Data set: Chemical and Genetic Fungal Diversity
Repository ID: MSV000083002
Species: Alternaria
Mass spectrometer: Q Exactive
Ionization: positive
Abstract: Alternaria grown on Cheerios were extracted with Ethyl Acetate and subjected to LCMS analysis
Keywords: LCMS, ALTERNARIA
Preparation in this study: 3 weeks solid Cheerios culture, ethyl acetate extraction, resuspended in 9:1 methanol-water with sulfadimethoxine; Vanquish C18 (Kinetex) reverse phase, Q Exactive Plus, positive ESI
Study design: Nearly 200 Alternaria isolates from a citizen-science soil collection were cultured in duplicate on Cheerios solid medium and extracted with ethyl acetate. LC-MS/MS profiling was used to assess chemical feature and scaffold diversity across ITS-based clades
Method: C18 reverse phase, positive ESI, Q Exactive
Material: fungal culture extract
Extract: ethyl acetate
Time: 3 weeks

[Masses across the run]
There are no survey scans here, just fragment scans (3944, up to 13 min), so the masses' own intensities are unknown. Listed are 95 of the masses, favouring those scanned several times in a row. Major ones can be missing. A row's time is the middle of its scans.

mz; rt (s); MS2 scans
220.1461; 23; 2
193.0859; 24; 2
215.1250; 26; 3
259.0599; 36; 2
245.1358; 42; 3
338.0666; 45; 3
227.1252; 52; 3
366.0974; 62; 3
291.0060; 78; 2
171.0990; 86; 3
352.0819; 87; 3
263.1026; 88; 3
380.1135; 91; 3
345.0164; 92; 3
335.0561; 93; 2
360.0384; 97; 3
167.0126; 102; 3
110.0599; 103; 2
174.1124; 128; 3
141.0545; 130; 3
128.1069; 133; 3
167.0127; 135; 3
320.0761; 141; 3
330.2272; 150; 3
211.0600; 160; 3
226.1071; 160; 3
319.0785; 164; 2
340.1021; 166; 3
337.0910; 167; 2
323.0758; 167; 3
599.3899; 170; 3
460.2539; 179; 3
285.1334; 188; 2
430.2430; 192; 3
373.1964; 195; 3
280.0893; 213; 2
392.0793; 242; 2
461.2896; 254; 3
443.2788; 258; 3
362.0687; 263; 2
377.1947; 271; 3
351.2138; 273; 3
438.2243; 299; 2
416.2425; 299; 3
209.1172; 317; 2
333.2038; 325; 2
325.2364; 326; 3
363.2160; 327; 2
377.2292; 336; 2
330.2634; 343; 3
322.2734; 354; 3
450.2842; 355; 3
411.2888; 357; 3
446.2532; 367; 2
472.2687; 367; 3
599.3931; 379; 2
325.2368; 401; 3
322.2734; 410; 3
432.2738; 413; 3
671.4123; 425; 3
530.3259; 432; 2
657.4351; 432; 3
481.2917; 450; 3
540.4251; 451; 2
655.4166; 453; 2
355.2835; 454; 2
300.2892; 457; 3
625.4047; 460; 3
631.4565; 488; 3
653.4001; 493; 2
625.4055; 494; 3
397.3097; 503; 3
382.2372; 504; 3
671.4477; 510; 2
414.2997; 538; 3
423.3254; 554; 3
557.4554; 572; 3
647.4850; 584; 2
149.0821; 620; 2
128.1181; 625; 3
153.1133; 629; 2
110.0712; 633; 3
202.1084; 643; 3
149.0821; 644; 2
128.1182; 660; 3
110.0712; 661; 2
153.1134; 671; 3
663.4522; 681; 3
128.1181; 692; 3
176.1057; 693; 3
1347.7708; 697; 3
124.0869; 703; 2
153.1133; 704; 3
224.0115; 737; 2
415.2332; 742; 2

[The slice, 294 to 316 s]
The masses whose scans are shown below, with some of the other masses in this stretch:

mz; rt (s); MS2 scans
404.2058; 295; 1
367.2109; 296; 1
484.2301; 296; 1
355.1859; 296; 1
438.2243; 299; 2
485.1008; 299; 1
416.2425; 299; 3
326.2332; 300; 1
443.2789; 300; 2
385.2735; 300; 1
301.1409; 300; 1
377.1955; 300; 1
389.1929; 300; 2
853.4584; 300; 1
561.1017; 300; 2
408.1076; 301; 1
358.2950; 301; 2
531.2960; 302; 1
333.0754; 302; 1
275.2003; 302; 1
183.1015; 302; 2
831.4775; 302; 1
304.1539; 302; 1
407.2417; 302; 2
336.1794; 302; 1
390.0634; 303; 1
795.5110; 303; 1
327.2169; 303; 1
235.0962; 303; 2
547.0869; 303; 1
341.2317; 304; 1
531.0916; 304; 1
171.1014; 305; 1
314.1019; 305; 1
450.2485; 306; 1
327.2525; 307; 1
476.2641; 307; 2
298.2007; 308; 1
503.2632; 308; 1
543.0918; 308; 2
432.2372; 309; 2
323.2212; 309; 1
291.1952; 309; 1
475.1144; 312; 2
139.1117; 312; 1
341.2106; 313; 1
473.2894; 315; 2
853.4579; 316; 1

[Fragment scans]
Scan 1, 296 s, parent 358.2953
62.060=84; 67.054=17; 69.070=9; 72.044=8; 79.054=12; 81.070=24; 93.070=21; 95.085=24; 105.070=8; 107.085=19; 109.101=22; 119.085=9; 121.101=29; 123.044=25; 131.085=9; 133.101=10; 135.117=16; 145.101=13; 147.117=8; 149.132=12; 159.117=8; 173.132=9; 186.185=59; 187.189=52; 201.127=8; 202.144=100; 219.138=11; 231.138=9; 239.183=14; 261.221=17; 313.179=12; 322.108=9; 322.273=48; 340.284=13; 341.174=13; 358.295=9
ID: Best ion formula, uncertain: C20H40NO4+.
Peaks:
- 358.295: C20H40NO4+ precursor
- 340.284: C20H38NO3+ (loss of H2O)
- 322.273: C20H36NO2+ (loss of 2 H2O)
- 261.221: C18H29O+
- 202.144: C10H20NO3+ (loss of C10H20O)
- 186.185: C11H24NO+ (loss of C9H16O3)
- 173.132: C13H17+
- 159.117: C12H15+
- 149.132: C11H17+
- 147.117: C11H15+
- 145.101: C11H13+
- 135.117: C10H15+
- 133.101: C10H13+
- 131.085: C10H11+
- 123.044: C7H7O2+
- 119.085: C9H11+
- 109.101: C8H13+
- 107.085: C8H11+
- 105.070: C8H9+
- 95.085: C7H11+
- 93.070: C7H9+
- 81.070: C6H9+
- 79.054: C6H7+
- 72.044: C3H6NO+
- 69.070: C5H9+
- 67.054: C5H7+
- 62.060: C2H8NO+

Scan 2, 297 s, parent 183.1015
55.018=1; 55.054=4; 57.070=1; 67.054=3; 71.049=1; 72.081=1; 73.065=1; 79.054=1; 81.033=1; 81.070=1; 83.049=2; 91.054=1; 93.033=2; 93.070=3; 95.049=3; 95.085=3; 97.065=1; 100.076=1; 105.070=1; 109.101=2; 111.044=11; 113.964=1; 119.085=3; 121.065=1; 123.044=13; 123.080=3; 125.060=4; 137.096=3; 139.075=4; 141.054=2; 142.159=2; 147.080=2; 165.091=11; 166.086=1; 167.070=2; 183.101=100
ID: Likely formula C10H14O3 ([M+H]+, ion C10H15O3+).
Peaks:
- 183.101: C10H15O3+ precursor
- 167.070: C9H11O3+ (loss of CH4)
- 165.091: C10H13O2+ (loss of H2O)
- 147.080: C10H11O+ (loss of 2 H2O)
- 141.054: C7H9O3+ (loss of C3H6)
- 139.075: C8H11O2+ (loss of C2H4O)
- 137.096: C9H13O+ (loss of CH2O2)
- 125.060: C7H9O2+ (loss of C3H6O)
- 123.080: C8H11O+ (loss of C2H4O2)
- 123.044: C7H7O2+ (loss of C3H8O)
- 121.065: C8H9O+ (loss of C2H6O2)
- 119.085: C9H11+ (loss of CH2O2 + H2O)
- 111.044: C6H7O2+ (loss of C4H8O)
- 109.101: C8H13+ (loss of C2H2O3)
- 105.070: C8H9+ (loss of C2H6O3)
- 97.065: C6H9O+ (loss of C4H6O2)
- 95.085: C7H11+ (loss of C3H4O3)
- 95.049: C6H7O+ (loss of C4H8O2)
- 93.070: C7H9+ (loss of C3H6O3)
- 93.033: C6H5O+ (loss of C4H10O2)
- 91.054: C7H7+ (loss of C3H8O3)
- 83.049: C5H7O+ (loss of C5H8O2)
- 81.070: C6H9+ (loss of C4H6O3)
- 81.033: C5H5O+ (loss of C5H10O2)
- 79.054: C6H7+ (loss of C4H8O3)
- 73.065: C4H9O+ (loss of C6H6O2)
- 71.049: C4H7O+ (loss of C6H8O2)
- 67.054: C5H7+ (loss of C5H8O3)
- 57.070: C4H9+ (loss of C6H6O3)
- 55.054: C4H7+ (loss of C6H8O3)
- 55.018: C3H3O+ (loss of C7H12O2)

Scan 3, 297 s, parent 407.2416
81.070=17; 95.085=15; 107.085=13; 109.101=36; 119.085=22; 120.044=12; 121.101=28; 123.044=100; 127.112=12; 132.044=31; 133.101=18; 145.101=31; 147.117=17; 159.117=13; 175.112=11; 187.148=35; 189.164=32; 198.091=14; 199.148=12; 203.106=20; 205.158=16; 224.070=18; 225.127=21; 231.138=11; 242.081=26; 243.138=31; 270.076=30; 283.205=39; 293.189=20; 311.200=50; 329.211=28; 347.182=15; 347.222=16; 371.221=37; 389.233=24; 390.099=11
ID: Likely formula C23H34O6 ([M+H]+, ion C23H35O6+).
Peaks:
- 389.233: C23H33O5+ (loss of H2O)
- 371.221: C23H31O4+ (loss of 2 H2O)
- 347.222: C21H31O4+ (loss of C2H4O2)
- 329.211: C21H29O3+ (loss of C2H6O3)
- 311.200: C21H27O2+
- 293.189: C21H25O+
- 283.205: C20H27O+ (loss of C3H8O5)
- 243.138: C16H19O2+ (loss of C7H16O4)
- 231.138: C15H19O2+ (loss of C8H16O4)
- 205.158: C14H21O+
- 203.106: C13H15O2+
- 199.148: C15H19+
- 189.164: C14H21+
- 187.148: C14H19+
- 175.112: C12H15O+
- 159.117: C12H15+
- 147.117: C11H15+
- 145.101: C11H13+
- 133.101: C10H13+
- 127.112: C8H15O+
- 123.044: C7H7O2+
- 119.085: C9H11+
- 109.101: C8H13+
- 107.085: C8H11+
- 95.085: C7H11+
- 81.070: C6H9+

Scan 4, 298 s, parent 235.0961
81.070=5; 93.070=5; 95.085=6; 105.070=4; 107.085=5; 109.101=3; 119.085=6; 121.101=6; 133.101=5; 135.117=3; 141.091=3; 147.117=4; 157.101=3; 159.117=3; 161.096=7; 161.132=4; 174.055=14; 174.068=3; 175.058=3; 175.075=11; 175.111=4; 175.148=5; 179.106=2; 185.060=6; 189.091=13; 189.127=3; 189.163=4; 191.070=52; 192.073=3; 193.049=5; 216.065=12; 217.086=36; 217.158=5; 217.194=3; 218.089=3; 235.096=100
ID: The ion is C13H15O4+.
Peaks:
- 235.096: C13H15O4+ precursor
- 217.086: C13H13O3+ (loss of H2O)
- 193.049: C10H9O4+ (loss of C3H6)
- 191.070: C11H11O3+ (loss of C2H4O)
- 189.091: C12H13O2+ (loss of CH2O2)
- 185.060: C12H9O2+
- 179.106: C11H15O2+ (loss of C2O2)
- 175.075: C11H11O2+ (loss of C2H4O2)
- 161.096: C11H13O+ (loss of C2H2O3)
- 157.101: C12H13+ (loss of CH2O4)
- 147.117: C11H15+ (loss of C2O4)
- 135.117: C10H15+ (loss of C3O4)
- 133.101: C10H13+ (loss of C3H2O4)
- 119.085: C9H11+ (loss of C4H4O4)
- 107.085: C8H11+ (loss of C5H4O4)
- 105.070: C8H9+ (loss of C5H6O4)
- 95.085: C7H11+ (loss of C6H4O4)
- 93.070: C7H9+ (loss of C6H6O4)
- 81.070: C6H9+ (loss of C7H6O4)

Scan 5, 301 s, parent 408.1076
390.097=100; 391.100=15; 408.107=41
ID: Best ion formula, uncertain: C22H18NO7+.
Peaks:
- 408.107: C22H18NO7+ precursor
- 390.097: C22H16NO6+ (loss of H2O)

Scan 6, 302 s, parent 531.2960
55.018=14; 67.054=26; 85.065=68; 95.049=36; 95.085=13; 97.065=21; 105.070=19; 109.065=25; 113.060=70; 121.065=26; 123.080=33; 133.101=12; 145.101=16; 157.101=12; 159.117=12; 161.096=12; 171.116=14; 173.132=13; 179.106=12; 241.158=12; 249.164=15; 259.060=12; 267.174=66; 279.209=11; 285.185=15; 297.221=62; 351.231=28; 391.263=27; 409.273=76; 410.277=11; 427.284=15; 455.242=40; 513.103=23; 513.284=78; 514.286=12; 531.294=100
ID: The ion is C30H43O8+.
Peaks:
- 531.294: C30H43O8+ precursor
- 513.284: C30H41O7+ (loss of H2O)
- 455.242: C27H35O6+ (loss of C3H8O2)
- 427.284: C27H39O4+ (loss of C3H4O4)
- 409.273: C27H37O3+ (loss of C3H6O5)
- 391.263: C27H35O2+ (loss of C3H8O6)
- 351.231: C24H31O2+ (loss of C6H12O6)
- 297.221: C21H29O+
- 285.185: C19H25O2+
- 267.174: C19H23O+
- 259.060: C14H11O5+
- 249.164: C19H21+
- 241.158: C17H21O+
- 179.106: C11H15O2+
- 173.132: C13H17+
- 171.116: C13H15+
- 161.096: C11H13O+
- 159.117: C12H15+
- 157.101: C12H13+
- 145.101: C11H13+
- 133.101: C10H13+
- 123.080: C8H11O+
- 121.065: C8H9O+
- 113.060: C6H9O2+
- 109.065: C7H9O+
- 105.070: C8H9+
- 97.065: C6H9O+
- 95.085: C7H11+
- 95.049: C6H7O+
- 85.065: C5H9O+
- 67.054: C5H7+
- 55.018: C3H3O+

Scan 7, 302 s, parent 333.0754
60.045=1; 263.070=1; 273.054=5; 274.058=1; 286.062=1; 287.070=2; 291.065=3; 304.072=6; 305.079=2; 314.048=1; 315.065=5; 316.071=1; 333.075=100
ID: Best ion formula, uncertain: C20H13O5+.
Peaks:
- 333.075: C20H13O5+ precursor
- 315.065: C20H11O4+ (loss of H2O)
- 304.072: C19H12O4+•
- 291.065: C18H11O4+ (loss of C2H2O)
- 287.070: C19H11O3+ (loss of CH2O2)
- 263.070: C17H11O3+ (loss of C3H2O2)

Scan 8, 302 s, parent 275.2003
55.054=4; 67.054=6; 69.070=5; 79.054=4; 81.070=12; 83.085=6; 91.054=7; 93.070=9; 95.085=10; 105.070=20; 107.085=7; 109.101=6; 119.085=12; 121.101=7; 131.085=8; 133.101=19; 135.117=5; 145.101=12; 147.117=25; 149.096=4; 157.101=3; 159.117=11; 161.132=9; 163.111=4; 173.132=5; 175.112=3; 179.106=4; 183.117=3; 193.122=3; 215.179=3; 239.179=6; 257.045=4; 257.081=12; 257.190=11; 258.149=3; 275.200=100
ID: The ion is C18H27O2+. Class: Fatty Acyls.
Peaks:
- 275.200: C18H27O2+ precursor
- 257.190: C18H25O+ (loss of H2O)
- 239.179: C18H23+ (loss of 2 H2O)
- 215.179: C16H23+ (loss of C2H4O2)
- 193.122: C12H17O2+ (loss of C6H10)
- 179.106: C11H15O2+ (loss of C7H12)
- 175.112: C12H15O+ (loss of C6H12O)
- 173.132: C13H17+ (loss of C5H10O2)
- 163.111: C11H15O+ (loss of C7H12O)
- 161.132: C12H17+ (loss of C6H10O2)
- 159.117: C12H15+ (loss of C6H12O2)
- 157.101: C12H13+ (loss of C6H14O2)
- 149.096: C10H13O+ (loss of C8H14O)
- 147.117: C11H15+ (loss of C7H12O2)
- 145.101: C11H13+ (loss of C7H14O2)
- 135.117: C10H15+ (loss of C8H12O2)
- 133.101: C10H13+ (loss of C8H14O2)
- 131.085: C10H11+ (loss of C8H16O2)
- 119.085: C9H11+ (loss of C9H16O2)
- 109.101: C8H13+ (loss of C10H14O2)
- 107.085: C8H11+ (loss of C10H16O2)
- 105.070: C8H9+ (loss of C10H18O2)
- 95.085: C7H11+ (loss of C11H16O2)
- 93.070: C7H9+ (loss of C11H18O2)
- 91.054: C7H7+ (loss of C11H20O2)
- 83.085: C6H11+ (loss of C12H16O2)
- 81.070: C6H9+ (loss of C12H18O2)
- 79.054: C6H7+ (loss of C12H20O2)
- 69.070: C5H9+
- 67.054: C5H7+
- 55.054: C4H7+

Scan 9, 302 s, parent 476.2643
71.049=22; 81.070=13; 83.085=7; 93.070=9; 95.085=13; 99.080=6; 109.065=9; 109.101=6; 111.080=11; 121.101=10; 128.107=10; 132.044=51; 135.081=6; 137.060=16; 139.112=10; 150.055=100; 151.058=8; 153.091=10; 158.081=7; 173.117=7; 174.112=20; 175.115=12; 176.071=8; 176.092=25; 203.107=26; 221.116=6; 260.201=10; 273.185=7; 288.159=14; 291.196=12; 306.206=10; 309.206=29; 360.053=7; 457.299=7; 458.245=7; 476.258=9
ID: Best ion formula, uncertain: C26H38NO7+. This scan alone may not settle the call.
Peaks:
- 476.258: C26H38NO7+ precursor
- 309.206: C18H29O4+ (loss of C8H9NO3)
- 306.206: C18H28NO3+ (loss of C8H10O4)
- 291.196: C18H27O3+ (loss of C8H11NO4)
- 288.159: C17H22NO3+ (loss of C9H16O4)
- 273.185: C18H25O2+
- 260.201: C17H26NO+
- 221.116: C13H17O3+
- 203.107: C13H15O2+
- 176.092: C7H14NO4+
- 176.071: C10H10NO2+
- 174.112: C8H16NO3+
- 173.117: C9H17O3+
- 158.081: C7H12NO3+
- 153.091: C9H13O2+
- 150.055: C8H8NO2+
- 139.112: C9H15O+
- 137.060: C8H9O2+
- 135.081: C9H11O+
- 111.080: C7H11O+
- 109.101: C8H13+
- 109.065: C7H9O+
- 99.080: C6H11O+
- 95.085: C7H11+
- 93.070: C7H9+
- 83.085: C6H11+
- 81.070: C6H9+
- 71.049: C4H7O+

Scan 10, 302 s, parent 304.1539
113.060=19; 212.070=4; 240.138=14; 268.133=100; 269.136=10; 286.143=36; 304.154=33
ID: The ion is C17H22NO4+.
Peaks:
- 304.154: C17H22NO4+ precursor
- 286.143: C17H20NO3+ (loss of H2O)
- 268.133: C17H18NO2+ (loss of 2 H2O)
- 240.138: C16H18NO+ (loss of CH2O2 + H2O)
- 113.060: C6H9O2+ (loss of C11H13NO2)

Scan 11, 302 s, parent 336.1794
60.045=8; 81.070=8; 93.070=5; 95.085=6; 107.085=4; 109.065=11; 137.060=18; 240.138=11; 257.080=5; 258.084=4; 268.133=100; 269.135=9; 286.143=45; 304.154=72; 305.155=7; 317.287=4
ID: Likely formula C18H25NO5 ([M+H]+, ion C18H26NO5+).
Possible structures for C18H25NO5 [M+H]+ (probability):
- 29% COc1c2c(nc3occc13)C(CCC(C)(C)O)(OC)C(O)CC2
- 71% not listed
Peaks:
- 304.154: C17H22NO4+ (loss of CH4O)
- 286.143: C17H20NO3+
- 268.133: C17H18NO2+
- 240.138: C16H18NO+
- 137.060: C8H9O2+ (loss of C10H17NO3)
- 109.065: C7H9O+
- 107.085: C8H11+
- 95.085: C7H11+
- 93.070: C7H9+
- 81.070: C6H9+
- 60.045: C2H6NO+

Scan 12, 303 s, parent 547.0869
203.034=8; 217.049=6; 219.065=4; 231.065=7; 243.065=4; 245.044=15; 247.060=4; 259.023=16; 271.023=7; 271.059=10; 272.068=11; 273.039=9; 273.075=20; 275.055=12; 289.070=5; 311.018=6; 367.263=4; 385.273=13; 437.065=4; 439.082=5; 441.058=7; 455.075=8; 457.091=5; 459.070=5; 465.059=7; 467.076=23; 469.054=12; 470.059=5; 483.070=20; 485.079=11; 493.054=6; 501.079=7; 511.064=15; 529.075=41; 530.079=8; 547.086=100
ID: Best ion formula, uncertain: C28H19O12+.
Peaks:
- 547.086: C28H19O12+ precursor
- 529.075: C28H17O11+ (loss of H2O)
- 501.079: C27H17O10+ (loss of CH2O2)
- 483.070: C27H15O9+ (loss of CH2O2 + H2O)
- 467.076: C27H15O8+ (loss of CH4O4)
- 459.070: C25H15O9+ (loss of C3H4O3)
- 457.091: C26H17O8+ (loss of C2H2O4)
- 455.075: C26H15O8+ (loss of C2H4O4)
- 439.082: C26H15O7+ (loss of C2H4O5)
- 275.055: C14H11O6+
- 273.039: C14H9O6+
- 272.068: C15H12O5+•
- 271.059: C15H11O5+
- 259.023: C13H7O6+
- 247.060: C13H11O5+
- 245.044: C13H9O5+
- 243.065: C14H11O4+
- 231.065: C13H11O4+
- 219.065: C12H11O4+
- 217.049: C12H9O4+
- 203.034: C11H7O4+

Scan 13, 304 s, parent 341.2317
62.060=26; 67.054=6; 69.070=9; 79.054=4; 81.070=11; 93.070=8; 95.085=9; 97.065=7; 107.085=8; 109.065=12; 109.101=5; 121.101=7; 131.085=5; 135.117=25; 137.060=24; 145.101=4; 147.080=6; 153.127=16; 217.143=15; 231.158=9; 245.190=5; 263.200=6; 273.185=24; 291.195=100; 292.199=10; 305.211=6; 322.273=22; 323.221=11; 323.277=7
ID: The ion is C19H33O5+.
Peaks:
- 323.221: C19H31O4+ (loss of H2O)
- 305.211: C19H29O3+ (loss of 2 H2O)
- 291.195: C18H27O3+
- 273.185: C18H25O2+
- 263.200: C17H27O2+ (loss of C2H6O3)
- 245.190: C17H25O+
- 231.158: C12H23O4+ (loss of C7H10O)
- 217.143: C11H21O4+ (loss of C8H12O)
- 153.127: C10H17O+ (loss of C9H16O4)
- 147.080: C10H11O+
- 145.101: C11H13+
- 137.060: C8H9O2+
- 135.117: C10H15+
- 131.085: C10H11+
- 109.101: C8H13+
- 109.065: C7H9O+
- 107.085: C8H11+
- 97.065: C6H9O+
- 95.085: C7H11+
- 93.070: C7H9+
- 81.070: C6H9+
- 79.054: C6H7+
- 69.070: C5H9+
- 67.054: C5H7+

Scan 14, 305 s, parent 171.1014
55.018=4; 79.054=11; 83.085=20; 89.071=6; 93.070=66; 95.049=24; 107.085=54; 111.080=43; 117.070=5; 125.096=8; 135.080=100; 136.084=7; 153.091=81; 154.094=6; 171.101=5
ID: Level 3: related to the [M+H]+ ion of a known compound, CC=CC(CC(=O)O)CC(=O)O, with +CH2 -O (-1.9793 Da). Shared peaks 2, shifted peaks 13. Formula C9H14O3, [M+H]+. The link is tentative.
Peaks:
- 171.101: C9H15O3+ precursor
- 153.091: C9H13O2+ (loss of H2O)
- 135.080: C9H11O+ (loss of 2 H2O)
- 125.096: C8H13O+ (loss of CH2O2)
- 111.080: C7H11O+ (loss of C2H4O2)
- 107.085: C8H11+ (loss of CH2O2 + H2O)
- 95.049: C6H7O+ (loss of C3H8O2)
- 93.070: C7H9+ (loss of C2H6O3)
- 83.085: C6H11+ (loss of C3H4O3)
- 79.054: C6H7+ (loss of C3H8O3)

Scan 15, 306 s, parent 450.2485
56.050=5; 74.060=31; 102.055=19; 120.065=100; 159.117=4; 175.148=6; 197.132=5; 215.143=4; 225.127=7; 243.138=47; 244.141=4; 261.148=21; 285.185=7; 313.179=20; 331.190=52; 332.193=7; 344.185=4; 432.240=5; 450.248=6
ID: Likely formula C24H35NO7 ([M+H]+, ion C24H36NO7+).
Peaks:
- 450.248: C24H36NO7+ precursor
- 344.185: C20H26NO4+ (loss of C4H10O3)
- 331.190: C20H27O4+ (loss of C4H9NO3)
- 313.179: C20H25O3+ (loss of C4H11NO4)
- 285.185: C19H25O2+ (loss of C5H11NO5)
- 261.148: C16H21O3+ (loss of C8H15NO4)
- 243.138: C16H19O2+
- 225.127: C16H17O+
- 215.143: C15H19O+
- 197.132: C15H17+
- 175.148: C13H19+
- 159.117: C12H15+
- 120.065: C4H10NO3+
- 102.055: C4H8NO2+
- 74.060: C3H8NO+
- 56.050: C3H6N+

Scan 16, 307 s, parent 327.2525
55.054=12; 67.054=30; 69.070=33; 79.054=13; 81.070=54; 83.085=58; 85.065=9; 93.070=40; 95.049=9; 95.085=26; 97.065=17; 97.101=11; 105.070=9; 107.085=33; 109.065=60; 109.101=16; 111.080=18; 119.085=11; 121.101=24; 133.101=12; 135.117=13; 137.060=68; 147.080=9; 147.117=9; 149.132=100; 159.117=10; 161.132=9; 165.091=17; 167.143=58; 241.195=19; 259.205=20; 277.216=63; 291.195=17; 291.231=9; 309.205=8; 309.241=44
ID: Likely formula C19H34O4 ([M+H]+, ion C19H35O4+).
Peaks:
- 291.231: C19H31O2+ (loss of 2 H2O)
- 277.216: C18H29O2+
- 259.205: C18H27O+
- 241.195: C18H25+
- 167.143: C11H19O+ (loss of C8H16O3)
- 165.091: C10H13O2+
- 161.132: C12H17+
- 159.117: C12H15+
- 149.132: C11H17+ (loss of C8H18O4)
- 147.117: C11H15+
- 147.080: C10H11O+
- 137.060: C8H9O2+
- 135.117: C10H15+ (loss of C9H20O4)
- 133.101: C10H13+
- 119.085: C9H11+
- 111.080: C7H11O+
- 109.101: C8H13+
- 109.065: C7H9O+
- 107.085: C8H11+
- 105.070: C8H9+
- 97.101: C7H13+
- 97.065: C6H9O+
- 95.085: C7H11+
- 95.049: C6H7O+
- 93.070: C7H9+
- 85.065: C5H9O+
- 83.085: C6H11+
- 81.070: C6H9+
- 79.054: C6H7+
- 69.070: C5H9+
- 67.054: C5H7+
- 55.054: C4H7+

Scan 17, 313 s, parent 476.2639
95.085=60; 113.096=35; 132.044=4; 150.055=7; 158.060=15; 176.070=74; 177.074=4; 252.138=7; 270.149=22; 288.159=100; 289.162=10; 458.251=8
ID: Likely formula C26H37NO7 ([M+H]+, ion C26H38NO7+).
Peaks:
- 288.159: C17H22NO3+ (loss of C9H16O4)
- 270.149: C17H20NO2+
- 252.138: C17H18NO+
- 176.070: C10H10NO2+
- 158.060: C10H8NO+
- 150.055: C8H8NO2+
- 132.044: C8H6NO+
- 113.096: C7H13O+
- 95.085: C7H11+

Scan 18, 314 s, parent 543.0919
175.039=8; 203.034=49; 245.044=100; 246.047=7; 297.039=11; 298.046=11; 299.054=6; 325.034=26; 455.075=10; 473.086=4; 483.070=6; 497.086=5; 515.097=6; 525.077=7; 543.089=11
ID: Likely formula C29H18O11 ([M+H]+, ion C29H19O11+).
Peaks:
- 543.089: C29H19O11+ precursor
- 515.097: C28H19O10+ (loss of CO)
- 497.086: C28H17O9+ (loss of CH2O2)
- 483.070: C27H15O9+ (loss of C2H4O2)
- 473.086: C26H17O9+ (loss of C3H2O2)
- 455.075: C26H15O8+ (loss of C3H4O3)
- 325.034: C17H9O7+
- 299.054: C16H11O6+
- 298.046: C16H10O6+•
- 297.039: C16H9O6+
- 245.044: C13H9O5+
- 203.034: C11H7O4+
- 175.039: C10H7O3+

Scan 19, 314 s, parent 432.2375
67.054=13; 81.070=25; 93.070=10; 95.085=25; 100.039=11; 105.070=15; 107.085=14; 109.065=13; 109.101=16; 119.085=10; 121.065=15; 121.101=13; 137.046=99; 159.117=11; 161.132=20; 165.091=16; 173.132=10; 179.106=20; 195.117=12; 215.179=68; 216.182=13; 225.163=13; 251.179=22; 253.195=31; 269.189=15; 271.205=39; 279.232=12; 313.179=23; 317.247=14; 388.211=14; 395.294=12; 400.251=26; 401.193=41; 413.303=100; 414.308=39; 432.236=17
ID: The ion is C24H34NO6+. This scan alone may not settle the call.
Peaks:
- 432.236: C24H34NO6+ precursor
- 388.211: C22H30NO5+ (loss of C2H4O)
- 317.247: C21H33O2+ (loss of C3HNO4)
- 313.179: C20H25O3+ (loss of C4H9NO3)
- 279.232: C18H31O2+ (loss of C6H3NO4)
- 271.205: C19H27O+ (loss of C5H7NO5)
- 269.189: C19H25O+ (loss of C5H9NO5)
- 253.195: C19H25+ (loss of C5H9NO6)
- 251.179: C19H23+ (loss of C5H11NO6)
- 225.163: C17H21+
- 215.179: C16H23+
- 195.117: C15H15+
- 179.106: C11H15O2+
- 173.132: C13H17+
- 165.091: C10H13O2+
- 161.132: C12H17+
- 159.117: C12H15+
- 121.065: C8H9O+
- 119.085: C9H11+
- 109.101: C8H13+
- 109.065: C7H9O+
- 107.085: C8H11+
- 105.070: C8H9+
- 100.039: C4H6NO2+
- 95.085: C7H11+
- 93.070: C7H9+
- 81.070: C6H9+
- 67.054: C5H7+

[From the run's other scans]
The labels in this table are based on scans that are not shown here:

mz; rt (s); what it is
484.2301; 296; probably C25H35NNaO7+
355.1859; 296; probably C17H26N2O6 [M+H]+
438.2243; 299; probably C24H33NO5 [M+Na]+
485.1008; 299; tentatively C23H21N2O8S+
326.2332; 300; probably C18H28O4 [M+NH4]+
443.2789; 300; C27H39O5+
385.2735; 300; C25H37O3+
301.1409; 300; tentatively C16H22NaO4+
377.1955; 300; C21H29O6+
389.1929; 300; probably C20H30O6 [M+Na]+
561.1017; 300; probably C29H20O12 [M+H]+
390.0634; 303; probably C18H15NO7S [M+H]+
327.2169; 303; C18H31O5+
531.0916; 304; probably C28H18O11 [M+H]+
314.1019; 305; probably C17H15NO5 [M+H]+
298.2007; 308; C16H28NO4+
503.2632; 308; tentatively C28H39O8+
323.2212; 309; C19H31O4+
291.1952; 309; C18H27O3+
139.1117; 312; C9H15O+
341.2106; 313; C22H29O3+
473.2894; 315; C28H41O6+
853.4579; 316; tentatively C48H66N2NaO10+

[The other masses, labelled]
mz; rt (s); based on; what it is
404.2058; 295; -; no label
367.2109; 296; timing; probably [M+H]+ of the molecule that gives 389.1929 (C20H30O6)
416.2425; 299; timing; probably [M+H]+ of the molecule that gives 438.2243 (C24H33NO5)
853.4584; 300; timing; probably [2M+Na]+ of the molecule that gives 438.2243 (C24H33NO5)
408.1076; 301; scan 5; tentatively C22H18NO7+
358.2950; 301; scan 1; tentatively C20H40NO4+
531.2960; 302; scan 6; C30H43O8+
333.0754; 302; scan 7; tentatively C20H13O5+
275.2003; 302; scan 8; C18H27O2+
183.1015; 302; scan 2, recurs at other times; probably C10H14O3 [M+H]+ (perhaps background, or a peak's tail)
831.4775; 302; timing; probably [2M+H]+ of the molecule that gives 438.2243 (C24H33NO5)
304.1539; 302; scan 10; C17H22NO4+
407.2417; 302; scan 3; probably C23H34O6 [M+H]+
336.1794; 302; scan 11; probably C18H25NO5 [M+H]+
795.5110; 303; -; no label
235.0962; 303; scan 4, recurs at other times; C13H15O4+ (perhaps background, or a peak's tail)
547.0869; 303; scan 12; tentatively C28H19O12+
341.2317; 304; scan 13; C19H33O5+
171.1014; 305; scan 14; probably C9H14O3 [M+H]+
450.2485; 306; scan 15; probably C24H35NO7 [M+H]+
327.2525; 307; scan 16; probably C19H34O4 [M+H]+
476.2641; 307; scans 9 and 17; probably C26H37NO7 [M+H]+
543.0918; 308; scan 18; probably C29H18O11 [M+H]+
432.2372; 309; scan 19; probably C24H34NO6+
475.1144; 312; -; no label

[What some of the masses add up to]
- At 299 s, 4 masses probably come from one molecule, C24H33NO5: 438.2243 [M+Na]+, 416.2425 [M+H]+, 831.4775 [2M+H]+ and 853.4584 [2M+Na]+.
- At 300 s, 2 masses probably come from one molecule, C20H30O6: 389.1929 [M+Na]+ and 367.2109 [M+H]+.